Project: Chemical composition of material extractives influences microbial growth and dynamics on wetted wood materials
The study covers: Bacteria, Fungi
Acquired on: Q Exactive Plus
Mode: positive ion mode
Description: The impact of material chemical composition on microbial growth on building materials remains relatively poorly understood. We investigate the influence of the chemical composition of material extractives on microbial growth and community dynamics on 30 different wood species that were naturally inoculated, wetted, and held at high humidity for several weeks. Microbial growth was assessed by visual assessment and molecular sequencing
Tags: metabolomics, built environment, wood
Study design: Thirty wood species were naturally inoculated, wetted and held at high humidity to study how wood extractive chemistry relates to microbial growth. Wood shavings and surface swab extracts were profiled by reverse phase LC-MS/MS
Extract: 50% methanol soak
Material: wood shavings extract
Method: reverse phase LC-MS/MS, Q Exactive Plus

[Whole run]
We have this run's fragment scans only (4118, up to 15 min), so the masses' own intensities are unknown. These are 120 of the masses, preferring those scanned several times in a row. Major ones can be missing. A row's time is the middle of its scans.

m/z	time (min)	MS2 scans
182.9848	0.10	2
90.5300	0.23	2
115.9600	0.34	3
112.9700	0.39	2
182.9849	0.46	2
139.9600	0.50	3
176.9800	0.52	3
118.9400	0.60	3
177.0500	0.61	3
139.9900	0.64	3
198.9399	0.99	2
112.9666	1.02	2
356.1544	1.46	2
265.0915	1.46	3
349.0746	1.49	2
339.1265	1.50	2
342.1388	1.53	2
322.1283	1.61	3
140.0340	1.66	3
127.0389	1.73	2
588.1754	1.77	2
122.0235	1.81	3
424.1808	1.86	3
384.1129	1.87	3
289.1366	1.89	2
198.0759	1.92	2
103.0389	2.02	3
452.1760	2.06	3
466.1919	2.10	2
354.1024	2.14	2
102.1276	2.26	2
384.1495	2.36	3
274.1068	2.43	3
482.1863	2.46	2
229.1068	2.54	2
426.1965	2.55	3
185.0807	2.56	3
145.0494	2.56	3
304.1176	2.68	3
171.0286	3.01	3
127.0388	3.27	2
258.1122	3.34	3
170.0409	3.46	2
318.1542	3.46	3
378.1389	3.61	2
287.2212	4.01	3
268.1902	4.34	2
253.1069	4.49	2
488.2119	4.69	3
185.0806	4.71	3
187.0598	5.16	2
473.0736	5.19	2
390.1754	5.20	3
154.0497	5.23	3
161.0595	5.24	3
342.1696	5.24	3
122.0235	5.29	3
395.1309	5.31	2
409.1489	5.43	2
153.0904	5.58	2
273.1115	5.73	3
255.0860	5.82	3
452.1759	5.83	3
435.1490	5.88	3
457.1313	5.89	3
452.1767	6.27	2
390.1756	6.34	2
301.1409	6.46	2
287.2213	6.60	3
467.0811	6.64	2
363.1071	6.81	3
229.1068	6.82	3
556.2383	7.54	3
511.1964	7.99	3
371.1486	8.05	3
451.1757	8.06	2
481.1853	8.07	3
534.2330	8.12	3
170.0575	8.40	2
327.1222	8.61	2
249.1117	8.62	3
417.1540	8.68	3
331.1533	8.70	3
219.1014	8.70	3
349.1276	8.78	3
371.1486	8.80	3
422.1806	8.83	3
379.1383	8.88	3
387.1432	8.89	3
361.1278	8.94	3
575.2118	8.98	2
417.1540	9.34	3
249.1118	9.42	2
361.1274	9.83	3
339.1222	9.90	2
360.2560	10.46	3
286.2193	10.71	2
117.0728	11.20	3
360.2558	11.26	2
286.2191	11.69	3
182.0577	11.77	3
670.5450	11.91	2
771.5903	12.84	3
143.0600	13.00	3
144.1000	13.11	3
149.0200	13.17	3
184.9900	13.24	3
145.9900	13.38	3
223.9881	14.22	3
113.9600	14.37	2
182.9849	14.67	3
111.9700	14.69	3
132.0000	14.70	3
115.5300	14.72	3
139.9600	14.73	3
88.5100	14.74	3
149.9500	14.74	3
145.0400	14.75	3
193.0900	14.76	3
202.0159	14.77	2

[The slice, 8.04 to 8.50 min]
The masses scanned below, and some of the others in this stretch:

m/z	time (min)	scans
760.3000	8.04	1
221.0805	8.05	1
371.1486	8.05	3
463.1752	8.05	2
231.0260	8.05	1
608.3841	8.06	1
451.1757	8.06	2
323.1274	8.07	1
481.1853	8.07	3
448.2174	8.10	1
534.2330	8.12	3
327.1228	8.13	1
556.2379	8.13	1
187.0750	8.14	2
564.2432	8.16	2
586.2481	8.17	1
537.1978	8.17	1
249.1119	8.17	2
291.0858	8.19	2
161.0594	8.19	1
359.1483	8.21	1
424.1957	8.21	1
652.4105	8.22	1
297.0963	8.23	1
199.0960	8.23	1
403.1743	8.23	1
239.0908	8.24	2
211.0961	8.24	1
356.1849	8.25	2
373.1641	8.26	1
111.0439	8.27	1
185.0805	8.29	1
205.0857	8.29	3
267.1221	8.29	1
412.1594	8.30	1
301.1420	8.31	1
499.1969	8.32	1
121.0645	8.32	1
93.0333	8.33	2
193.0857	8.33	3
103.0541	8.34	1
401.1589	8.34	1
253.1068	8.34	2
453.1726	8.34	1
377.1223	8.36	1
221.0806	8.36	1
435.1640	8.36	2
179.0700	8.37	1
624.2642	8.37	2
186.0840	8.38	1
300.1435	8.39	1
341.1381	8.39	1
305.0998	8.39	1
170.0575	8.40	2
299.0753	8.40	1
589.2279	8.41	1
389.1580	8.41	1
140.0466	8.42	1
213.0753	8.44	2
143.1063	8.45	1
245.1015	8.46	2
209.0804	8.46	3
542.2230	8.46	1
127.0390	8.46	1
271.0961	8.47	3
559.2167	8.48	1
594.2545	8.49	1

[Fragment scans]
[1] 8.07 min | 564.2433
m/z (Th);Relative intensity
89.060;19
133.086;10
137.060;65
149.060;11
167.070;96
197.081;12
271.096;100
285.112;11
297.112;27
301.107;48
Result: C28H38NO11+; most likely C28H34O11 as [M+NH4]+. No structure assigned.
Peak formulas, by exact mass: 89.060 = C4H9O2+ | 133.086 = C6H13O3+ | 137.060 = C8H9O2+ | 149.060 = C9H9O2+ | 167.070 = C9H11O3+ | 197.081 = C10H13O4+ | 271.096 = C16H15O4+ | 285.112 = C17H17O4+ | 297.112 = C18H17O4+ | 301.107 = C17H17O5+

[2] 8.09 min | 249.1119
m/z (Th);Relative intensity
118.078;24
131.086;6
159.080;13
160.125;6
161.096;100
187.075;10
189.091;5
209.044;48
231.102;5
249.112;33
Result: Composition C14H17O4+; not identified further.
Peak formulas, by exact mass: 118.078 = C9H10+• | 131.086 = C10H11+ | 159.080 = C11H11O+ | 161.096 = C11H13O+ | 187.075 = C12H11O2+ | 189.091 = C12H13O2+ | 231.102 = C14H15O3+ | 249.112 = C14H17O4+ (precursor)
Ranked candidates for C14H16O4 [M+H]+: COC(=O)C1(C)CCc2cc(OC)ccc2C1=O (12%) | other (88%)

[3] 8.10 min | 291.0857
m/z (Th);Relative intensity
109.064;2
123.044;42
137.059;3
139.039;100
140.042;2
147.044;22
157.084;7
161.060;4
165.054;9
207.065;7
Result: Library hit: epicatechin; C15H14O6; [M+H]+; Oc1cc(O)c2c(c1)OC(c1ccc(O)c(O)c1)C(O)C2. The isomer 3`,4,4`,5,7-Pentahydroxyflavan (Oc1cc(O)c2c(c1)OC(c1ccc(O)c(O)c1)CC2O) fits about as well.
Peak formulas, by exact mass: 123.044 = C7H7O2+ | 139.039 = C7H7O3+ | 147.044 = C9H7O2+ | 161.060 = C10H9O2+ | 165.054 = C9H9O3+ | 207.065 = C11H11O4+

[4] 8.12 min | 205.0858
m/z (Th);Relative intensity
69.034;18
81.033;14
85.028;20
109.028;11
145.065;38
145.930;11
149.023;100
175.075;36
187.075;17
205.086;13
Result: Composition C12H13O3+; not identified further.
Peak formulas, by exact mass: 69.034 = C4H5O+ | 81.033 = C5H5O+ | 85.028 = C4H5O2+ | 109.028 = C6H5O2+ | 145.065 = C10H9O+ | 149.023 = C8H5O3+ | 175.075 = C11H11O2+ | 187.075 = C12H11O2+ | 205.086 = C12H13O3+ (precursor)

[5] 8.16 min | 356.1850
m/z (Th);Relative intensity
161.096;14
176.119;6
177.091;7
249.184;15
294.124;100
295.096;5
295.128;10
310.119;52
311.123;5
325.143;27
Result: [M+H]+, C21H25NO4, COc1cc2c(cc1OC)-c1c(OC)c(OC)cc3c1C(C2)N(C)CC3, Glaucine [level 2].
Peak formulas, by exact mass: 294.124 = C19H18O3+• | 310.119 = C19H18O4+• | 325.143 = C20H21O4+

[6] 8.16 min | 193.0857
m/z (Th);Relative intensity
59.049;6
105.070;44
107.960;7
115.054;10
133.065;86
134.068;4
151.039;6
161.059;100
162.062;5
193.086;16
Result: Composition C11H13O3+; not identified further.
Peak formulas, by exact mass: 59.049 = C3H7O+ | 105.070 = C8H9+ | 115.054 = C9H7+ | 133.065 = C9H9O+ | 151.039 = C8H7O3+ | 161.059 = C10H9O2+ | 193.086 = C11H13O3+ (precursor)

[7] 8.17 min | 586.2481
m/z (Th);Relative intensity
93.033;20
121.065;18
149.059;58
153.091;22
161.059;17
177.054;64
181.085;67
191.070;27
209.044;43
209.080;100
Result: Tentatively Citrusin B, COc1cc(C(O)C(CO)Oc2c(OC)cc(C=CCO)cc2OC)ccc1OC1OC(CO)C(O)C(O)C1O or a related isomer (C27H36O13, [M+NH4]+).
Peak formulas, by exact mass: 93.033 = C6H5O+ | 121.065 = C8H9O+ | 149.059 = C9H9O2+ | 153.091 = C9H13O2+ | 161.059 = C10H9O2+ | 177.054 = C10H9O3+ | 181.085 = C10H13O3+ | 191.070 = C11H11O3+ | 209.044 = C10H9O5+ | 209.080 = C11H13O4+
Ranked candidates for C27H36O13 [M+NH4]+: Citrusin B, COc1cc(C(O)C(CO)Oc2c(OC)cc(C=CCO)cc2OC)ccc1OC1OC(CO)C(O)C(O)C1O (30%) | Guaiacylglycerol beta-sinapyl ether 7-O-glucoside, COc1cc(C(OC2OC(CO)C(O)C(O)C2O)C(CO)Oc2c(OC)cc(C=CCO)cc2OC)ccc1O (11%) | COc1cc(C(O)C(CO)Oc2c(OC)cc(C=CCOC3OC(CO)C(O)C(O)C3O)cc2OC)ccc1O (3%) | other (56%)

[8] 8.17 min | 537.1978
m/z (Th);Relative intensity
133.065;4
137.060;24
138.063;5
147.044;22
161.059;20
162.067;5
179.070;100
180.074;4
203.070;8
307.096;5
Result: C26H33O12+; most likely C26H32O12 as [M+H]+. No structure assigned.
Peak formulas, by exact mass: 133.065 = C9H9O+ | 137.060 = C8H9O2+ | 147.044 = C9H7O2+ | 161.059 = C10H9O2+ | 179.070 = C10H11O3+ | 203.070 = C12H11O3+

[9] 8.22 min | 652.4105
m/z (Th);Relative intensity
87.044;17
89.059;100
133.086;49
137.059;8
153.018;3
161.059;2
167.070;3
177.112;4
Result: Likely HO-PEG14-OH, OCCOCCOCCOCCOCCOCCOCCOCCOCCOCCOCCOCCOCCOCCO (C28H58O15, [M+NH4]+).
Peak formulas, by exact mass: 87.044 = C4H7O2+ | 89.059 = C4H9O2+ (piece *CCOCCO) | 133.086 = C6H13O3+ (piece *CCOCCOCCO) | 137.059 = C8H9O2+ | 177.112 = C8H17O4+ (piece *CCOCCOCCOCCO)
Ranked candidates for C28H58O15 [M+NH4]+: HO-PEG14-OH, OCCOCCOCCOCCOCCOCCOCCOCCOCCOCCOCCOCCOCCOCCO (85%) | other (15%)

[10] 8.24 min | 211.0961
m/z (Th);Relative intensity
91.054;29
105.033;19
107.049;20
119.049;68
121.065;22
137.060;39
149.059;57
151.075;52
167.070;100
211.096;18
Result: Composition C11H15O4+; not identified further.
Peak formulas, by exact mass: 91.054 = C7H7+ | 105.033 = C7H5O+ | 107.049 = C7H7O+ | 119.049 = C8H7O+ | 121.065 = C8H9O+ | 137.060 = C8H9O2+ | 149.059 = C9H9O2+ | 151.075 = C9H11O2+ | 167.070 = C9H11O3+ | 211.096 = C11H15O4+ (precursor)

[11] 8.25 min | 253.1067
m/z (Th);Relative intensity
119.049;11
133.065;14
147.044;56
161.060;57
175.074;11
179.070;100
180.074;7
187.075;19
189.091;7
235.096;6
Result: C13H17O5+; most likely C13H16O5 as [M+H]+. No structure assigned.
Peak formulas, by exact mass: 119.049 = C8H7O+ | 133.065 = C9H9O+ | 147.044 = C9H7O2+ | 161.060 = C10H9O2+ | 175.074 = C11H11O2+ | 179.070 = C10H11O3+ | 187.075 = C12H11O2+ | 189.091 = C12H13O2+ | 235.096 = C13H15O4+

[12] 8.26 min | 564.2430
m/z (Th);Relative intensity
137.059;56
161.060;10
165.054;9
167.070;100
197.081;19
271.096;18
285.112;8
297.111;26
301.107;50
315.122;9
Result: C28H38NO11+; most likely C28H34O11 as [M+NH4]+. No structure assigned.
Peak formulas, by exact mass: 137.059 = C8H9O2+ | 161.060 = C10H9O2+ | 165.054 = C9H9O3+ | 167.070 = C9H11O3+ | 197.081 = C10H13O4+ | 271.096 = C16H15O4+ | 285.112 = C17H17O4+ | 297.111 = C18H17O4+ | 301.107 = C17H17O5+ | 315.122 = C18H19O5+

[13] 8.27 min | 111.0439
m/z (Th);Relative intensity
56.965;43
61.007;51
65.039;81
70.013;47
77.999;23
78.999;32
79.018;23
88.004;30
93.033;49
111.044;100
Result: C6H7O2+; most likely C6H6O2 as [M+H]+. No structure assigned.

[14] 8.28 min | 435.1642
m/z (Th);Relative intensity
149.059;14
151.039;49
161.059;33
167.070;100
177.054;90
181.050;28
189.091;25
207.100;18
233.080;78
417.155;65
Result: Composition C22H27O9+; not identified further. Another ion of the same compound would help confirm this.
Peak formulas, by exact mass: 149.059 = C9H9O2+ | 151.039 = C8H7O3+ | 161.059 = C10H9O2+ | 167.070 = C9H11O3+ | 177.054 = C10H9O3+ | 181.050 = C9H9O4+ | 189.091 = C12H13O2+ | 207.100 = C12H15O3+ | 233.080 = C13H13O4+ | 417.155 = C22H25O8+

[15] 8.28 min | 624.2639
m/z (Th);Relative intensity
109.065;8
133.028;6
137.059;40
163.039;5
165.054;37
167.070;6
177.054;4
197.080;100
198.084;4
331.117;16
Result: C30H42NO13+; most likely C30H38O13 as [M+NH4]+. No structure assigned.
Peak formulas, by exact mass: 109.065 = C7H9O+ | 133.028 = C8H5O2+ | 137.059 = C8H9O2+ | 163.039 = C9H7O3+ | 165.054 = C9H9O3+ | 167.070 = C9H11O3+ | 197.080 = C10H13O4+ | 331.117 = C18H19O6+

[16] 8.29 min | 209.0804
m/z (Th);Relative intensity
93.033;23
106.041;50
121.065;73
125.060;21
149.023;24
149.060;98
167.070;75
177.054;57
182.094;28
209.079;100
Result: Composition C11H13O4+; not identified further.
Peak formulas, by exact mass: 93.033 = C6H5O+ | 106.041 = C7H6O+• | 121.065 = C8H9O+ | 125.060 = C7H9O2+ | 149.023 = C8H5O3+ | 149.060 = C9H9O2+ | 167.070 = C9H11O3+ | 177.054 = C10H9O3+ | 209.079 = C11H13O4+ (precursor)

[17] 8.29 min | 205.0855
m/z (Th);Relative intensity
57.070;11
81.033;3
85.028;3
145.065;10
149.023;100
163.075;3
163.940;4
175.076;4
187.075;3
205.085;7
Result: Composition C12H13O3+; not identified further.
Peak formulas, by exact mass: 57.070 = C4H9+ | 145.065 = C10H9O+ | 149.023 = C8H5O3+ | 205.085 = C12H13O3+ (precursor)

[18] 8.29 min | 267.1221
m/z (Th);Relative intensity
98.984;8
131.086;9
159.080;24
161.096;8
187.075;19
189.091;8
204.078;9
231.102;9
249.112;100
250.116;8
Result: C14H19O5+; most likely C14H18O5 as [M+H]+. No structure assigned.
Peak formulas, by exact mass: 131.086 = C10H11+ | 159.080 = C11H11O+ | 161.096 = C11H13O+ | 187.075 = C12H11O2+ | 189.091 = C12H13O2+ | 231.102 = C14H15O3+ | 249.112 = C14H17O4+

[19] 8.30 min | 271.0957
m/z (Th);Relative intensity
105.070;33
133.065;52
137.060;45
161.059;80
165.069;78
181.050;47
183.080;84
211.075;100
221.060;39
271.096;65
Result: Composition C16H15O4+; not identified further. Possibly formed in the source.
Peak formulas, by exact mass: 105.070 = C8H9+ | 133.065 = C9H9O+ | 137.060 = C8H9O2+ | 161.059 = C10H9O2+ | 165.069 = C13H9+ | 181.050 = C9H9O4+ | 183.080 = C13H11O+ | 211.075 = C14H11O2+ | 221.060 = C15H9O2+ | 271.096 = C16H15O4+ (precursor)

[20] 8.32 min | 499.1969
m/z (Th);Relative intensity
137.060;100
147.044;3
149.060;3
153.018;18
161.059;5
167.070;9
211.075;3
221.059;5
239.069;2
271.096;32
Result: Formula candidates: C27H31O9+, score 0.37.

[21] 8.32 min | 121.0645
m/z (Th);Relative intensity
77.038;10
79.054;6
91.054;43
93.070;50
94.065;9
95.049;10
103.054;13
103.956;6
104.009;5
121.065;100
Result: Composition C8H9O+; not identified further.
Peak formulas, by exact mass: 77.038 = C6H5+ | 79.054 = C6H7+ | 91.054 = C7H7+ | 93.070 = C7H9+ | 95.049 = C6H7O+ | 103.054 = C8H7+ | 121.065 = C8H9O+ (precursor)

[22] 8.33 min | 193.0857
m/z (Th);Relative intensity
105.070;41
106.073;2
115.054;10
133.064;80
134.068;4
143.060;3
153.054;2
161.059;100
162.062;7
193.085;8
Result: Composition C11H13O3+; not identified further.
Peak formulas, by exact mass: 105.070 = C8H9+ | 115.054 = C9H7+ | 133.064 = C9H9O+ | 161.059 = C10H9O2+ | 193.085 = C11H13O3+ (precursor)

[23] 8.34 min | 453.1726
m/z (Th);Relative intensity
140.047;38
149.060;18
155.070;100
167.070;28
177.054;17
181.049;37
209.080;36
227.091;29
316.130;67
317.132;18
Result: Composition C22H29O10+; not identified further.
Peak formulas, by exact mass: 140.047 = C7H8O3+• | 149.060 = C9H9O2+ | 155.070 = C8H11O3+ | 167.070 = C9H11O3+ | 177.054 = C10H9O3+ | 181.049 = C9H9O4+ | 209.080 = C11H13O4+ | 227.091 = C11H15O5+ | 316.130 = C18H20O5+•

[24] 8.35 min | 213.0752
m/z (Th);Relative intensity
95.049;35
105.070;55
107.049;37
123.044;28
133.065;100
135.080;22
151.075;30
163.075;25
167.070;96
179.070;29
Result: Composition C10H13O5+; not identified further.
Peak formulas, by exact mass: 95.049 = C6H7O+ | 105.070 = C8H9+ | 107.049 = C7H7O+ | 123.044 = C7H7O2+ | 133.065 = C9H9O+ | 135.080 = C9H11O+ | 151.075 = C9H11O2+ | 167.070 = C9H11O3+

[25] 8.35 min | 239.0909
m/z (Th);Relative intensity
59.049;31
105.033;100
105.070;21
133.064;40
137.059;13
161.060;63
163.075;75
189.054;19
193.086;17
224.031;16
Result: C12H15O5+; most likely C12H14O5 as [M+H]+. No structure assigned.
Peak formulas, by exact mass: 59.049 = C3H7O+ | 105.033 = C7H5O+ | 105.070 = C8H9+ | 133.064 = C9H9O+ | 137.059 = C8H9O2+ | 161.060 = C10H9O2+ | 163.075 = C10H11O2+ | 189.054 = C11H9O3+ | 193.086 = C11H13O3+

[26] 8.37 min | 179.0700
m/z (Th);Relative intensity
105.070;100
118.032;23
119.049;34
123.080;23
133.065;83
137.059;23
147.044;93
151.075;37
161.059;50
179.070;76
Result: Composition C10H11O3+; not identified further.
Peak formulas, by exact mass: 105.070 = C8H9+ | 119.049 = C8H7O+ | 123.080 = C8H11O+ | 133.065 = C9H9O+ | 137.059 = C8H9O2+ | 147.044 = C9H7O2+ | 151.075 = C9H11O2+ | 161.059 = C10H9O2+ | 179.070 = C10H11O3+ (precursor)

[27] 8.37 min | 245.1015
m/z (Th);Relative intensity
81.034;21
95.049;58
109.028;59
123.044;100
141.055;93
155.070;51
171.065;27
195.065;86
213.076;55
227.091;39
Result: C11H17O6+; most likely C11H16O6 as [M+H]+. No structure assigned.
Peak formulas, by exact mass: 81.034 = C5H5O+ | 95.049 = C6H7O+ | 109.028 = C6H5O2+ | 123.044 = C7H7O2+ | 141.055 = C7H9O3+ | 155.070 = C8H11O3+ | 171.065 = C8H11O4+ | 195.065 = C10H11O4+ | 213.076 = C10H13O5+ | 227.091 = C11H15O5+

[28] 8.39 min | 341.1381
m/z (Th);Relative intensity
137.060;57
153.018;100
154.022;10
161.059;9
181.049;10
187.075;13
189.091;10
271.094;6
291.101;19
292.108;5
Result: Composition C20H21O5+; not identified further.
Peak formulas, by exact mass: 137.060 = C8H9O2+ | 153.018 = C7H5O4+ | 161.059 = C10H9O2+ | 181.049 = C9H9O4+ | 187.075 = C12H11O2+ | 189.091 = C12H13O2+ | 291.101 = C19H15O3+

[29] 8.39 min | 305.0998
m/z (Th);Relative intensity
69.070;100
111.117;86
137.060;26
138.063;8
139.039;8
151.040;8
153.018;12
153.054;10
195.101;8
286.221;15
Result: C14H18NaO6+; most likely C14H18O6 as [M+Na]+. No structure assigned. Another ion of the same compound would help confirm this.
Peak formulas, by exact mass: 69.070 = C5H9+ | 111.117 = C8H15+ | 137.060 = C8H9O2+ | 139.039 = C7H7O3+ | 151.040 = C8H7O3+ | 153.018 = C7H5O4+ | 153.054 = C8H9O3+ | 195.101 = C11H15O3+

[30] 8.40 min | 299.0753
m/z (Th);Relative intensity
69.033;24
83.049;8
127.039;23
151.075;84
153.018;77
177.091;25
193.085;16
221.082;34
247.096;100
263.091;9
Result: Losses from the precursor: C6H10O4 to 153.018. Low-mass fragments fit 127.039 C6H7O3+, 83.049 C5H7O+, 69.033 C4H5O+.

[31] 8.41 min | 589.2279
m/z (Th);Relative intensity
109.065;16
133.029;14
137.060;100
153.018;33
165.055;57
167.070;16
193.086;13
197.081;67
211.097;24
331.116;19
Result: Ion formula probably C30H37O12+.
Peak formulas, by exact mass: 109.065 = C7H9O+ | 133.029 = C8H5O2+ | 137.060 = C8H9O2+ | 153.018 = C7H5O4+ | 165.055 = C9H9O3+ | 167.070 = C9H11O3+ | 193.086 = C11H13O3+ | 197.081 = C10H13O4+ | 211.097 = C11H15O4+ | 331.116 = C18H19O6+

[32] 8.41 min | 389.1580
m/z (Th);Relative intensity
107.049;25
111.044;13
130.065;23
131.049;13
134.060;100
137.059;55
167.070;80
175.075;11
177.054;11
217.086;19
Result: Low-mass fragments fit 130.065 C9H8N+, 111.044 C6H7O2+, 107.049 C7H7O+.

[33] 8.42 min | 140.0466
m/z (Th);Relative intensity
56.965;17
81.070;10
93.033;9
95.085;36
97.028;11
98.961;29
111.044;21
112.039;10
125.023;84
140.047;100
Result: Low-mass fragments fit 125.023 C6H5O3+, 112.039 C5H6NO2+, 111.044 C6H7O2+, 97.028 C5H5O2+, 93.033 C6H5O+.

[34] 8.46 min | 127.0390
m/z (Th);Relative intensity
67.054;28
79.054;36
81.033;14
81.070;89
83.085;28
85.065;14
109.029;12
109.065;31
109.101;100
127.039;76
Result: Ion formula probably C6H7O3+. Much of the strong signal is not assigned to this ion.

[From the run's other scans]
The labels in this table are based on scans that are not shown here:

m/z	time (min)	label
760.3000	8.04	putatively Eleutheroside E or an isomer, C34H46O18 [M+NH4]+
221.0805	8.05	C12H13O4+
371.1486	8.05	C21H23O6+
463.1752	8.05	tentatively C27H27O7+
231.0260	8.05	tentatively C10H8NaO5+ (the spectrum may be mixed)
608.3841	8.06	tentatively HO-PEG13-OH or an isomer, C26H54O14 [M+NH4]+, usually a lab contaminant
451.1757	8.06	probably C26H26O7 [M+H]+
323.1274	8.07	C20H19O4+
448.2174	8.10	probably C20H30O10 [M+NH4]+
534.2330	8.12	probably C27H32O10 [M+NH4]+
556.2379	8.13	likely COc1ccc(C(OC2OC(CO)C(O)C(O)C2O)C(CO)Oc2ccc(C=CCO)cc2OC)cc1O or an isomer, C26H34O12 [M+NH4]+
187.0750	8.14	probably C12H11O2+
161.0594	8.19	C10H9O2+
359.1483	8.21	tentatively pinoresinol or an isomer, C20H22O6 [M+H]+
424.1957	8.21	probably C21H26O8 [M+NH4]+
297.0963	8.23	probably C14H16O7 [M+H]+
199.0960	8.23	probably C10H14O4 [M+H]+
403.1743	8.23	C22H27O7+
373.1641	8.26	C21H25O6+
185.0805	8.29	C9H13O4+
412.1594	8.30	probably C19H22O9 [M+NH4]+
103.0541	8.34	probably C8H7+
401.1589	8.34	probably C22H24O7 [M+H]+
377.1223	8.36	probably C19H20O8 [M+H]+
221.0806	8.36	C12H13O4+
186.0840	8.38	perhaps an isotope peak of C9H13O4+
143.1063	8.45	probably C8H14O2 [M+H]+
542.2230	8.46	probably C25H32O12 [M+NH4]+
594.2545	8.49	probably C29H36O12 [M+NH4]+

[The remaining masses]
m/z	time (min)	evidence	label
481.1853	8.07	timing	probably [M+H-2H2O]+ of the molecule that gives 534.2330 (C27H32O10)
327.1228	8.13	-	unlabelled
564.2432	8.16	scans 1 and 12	probably C28H34O11 [M+NH4]+
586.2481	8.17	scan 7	tentatively Citrusin B or an isomer, C27H36O13 [M+NH4]+
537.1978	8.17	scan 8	probably C26H32O12 [M+H]+
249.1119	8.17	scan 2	C14H17O4+
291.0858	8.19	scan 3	putatively epicatechin or an isomer, C15H14O6 [M+H]+
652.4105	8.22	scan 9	likely HO-PEG14-OH, C28H58O15 [M+NH4]+, usually a lab contaminant
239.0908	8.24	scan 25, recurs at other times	probably C12H14O5 [M+H]+ (perhaps background, or a peak's tail)
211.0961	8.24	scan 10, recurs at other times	C11H15O4+ (perhaps background, or a peak's tail)
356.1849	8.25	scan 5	putatively Glaucine, C21H25NO4 [M+H]+
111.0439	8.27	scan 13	probably C6H6O2 [M+H]+
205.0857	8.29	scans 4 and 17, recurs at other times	C12H13O3+ (perhaps background, or a peak's tail)
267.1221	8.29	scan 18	probably C14H18O5 [M+H]+
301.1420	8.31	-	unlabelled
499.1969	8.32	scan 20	unlabelled
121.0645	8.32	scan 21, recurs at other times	C8H9O+ (perhaps background, or a peak's tail)
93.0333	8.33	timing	probably [M+H-H2O]+ of the molecule that gives 111.0439 (C6H6O2)
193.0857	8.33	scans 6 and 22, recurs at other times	C11H13O3+ (perhaps background, or a peak's tail)
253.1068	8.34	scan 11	probably C13H16O5 [M+H]+
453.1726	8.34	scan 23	C22H29O10+
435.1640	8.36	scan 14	probably C22H27O9+
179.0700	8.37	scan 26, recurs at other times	C10H11O3+ (perhaps background, or a peak's tail)
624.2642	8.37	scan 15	probably C30H38O13 [M+NH4]+
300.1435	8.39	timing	probably [M+NH4]+ of the molecule that gives 305.0998 (C14H18O6)
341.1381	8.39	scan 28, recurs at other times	C20H21O5+ (perhaps background, or a peak's tail)
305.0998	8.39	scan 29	probably C14H18O6 [M+Na]+
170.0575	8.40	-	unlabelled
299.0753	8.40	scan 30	unlabelled
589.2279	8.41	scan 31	tentatively C30H37O12+
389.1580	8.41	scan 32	unlabelled
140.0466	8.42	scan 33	unlabelled
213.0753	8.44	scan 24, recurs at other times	C10H13O5+ (perhaps background, or a peak's tail)
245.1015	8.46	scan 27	probably C11H16O6 [M+H]+
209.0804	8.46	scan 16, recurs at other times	C11H13O4+ (perhaps background, or a peak's tail)
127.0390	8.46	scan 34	tentatively C6H7O3+ (the spectrum may be mixed)
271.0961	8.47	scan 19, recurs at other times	C16H15O4+ (perhaps background, or a peak's tail)
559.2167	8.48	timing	probably [M+H-H2O]+ of the molecule that gives 594.2545 (C29H36O12)

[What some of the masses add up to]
- At 8.12 min, 2 masses probably come from one molecule, C27H32O10: 534.2330 [M+NH4]+ and 481.1853 [M+H-2H2O]+.
- At 8.27 min, 2 masses probably come from one molecule, C6H6O2: 111.0439 [M+H]+ and 93.0333 [M+H-H2O]+.
- At 8.39 min, 2 masses probably come from one molecule, C14H18O6: 305.0998 [M+Na]+ and 300.1435 [M+NH4]+.
- At 8.49 min, 2 masses probably come from one molecule, C29H36O12: 594.2545 [M+NH4]+ and 559.2167 [M+H-H2O]+.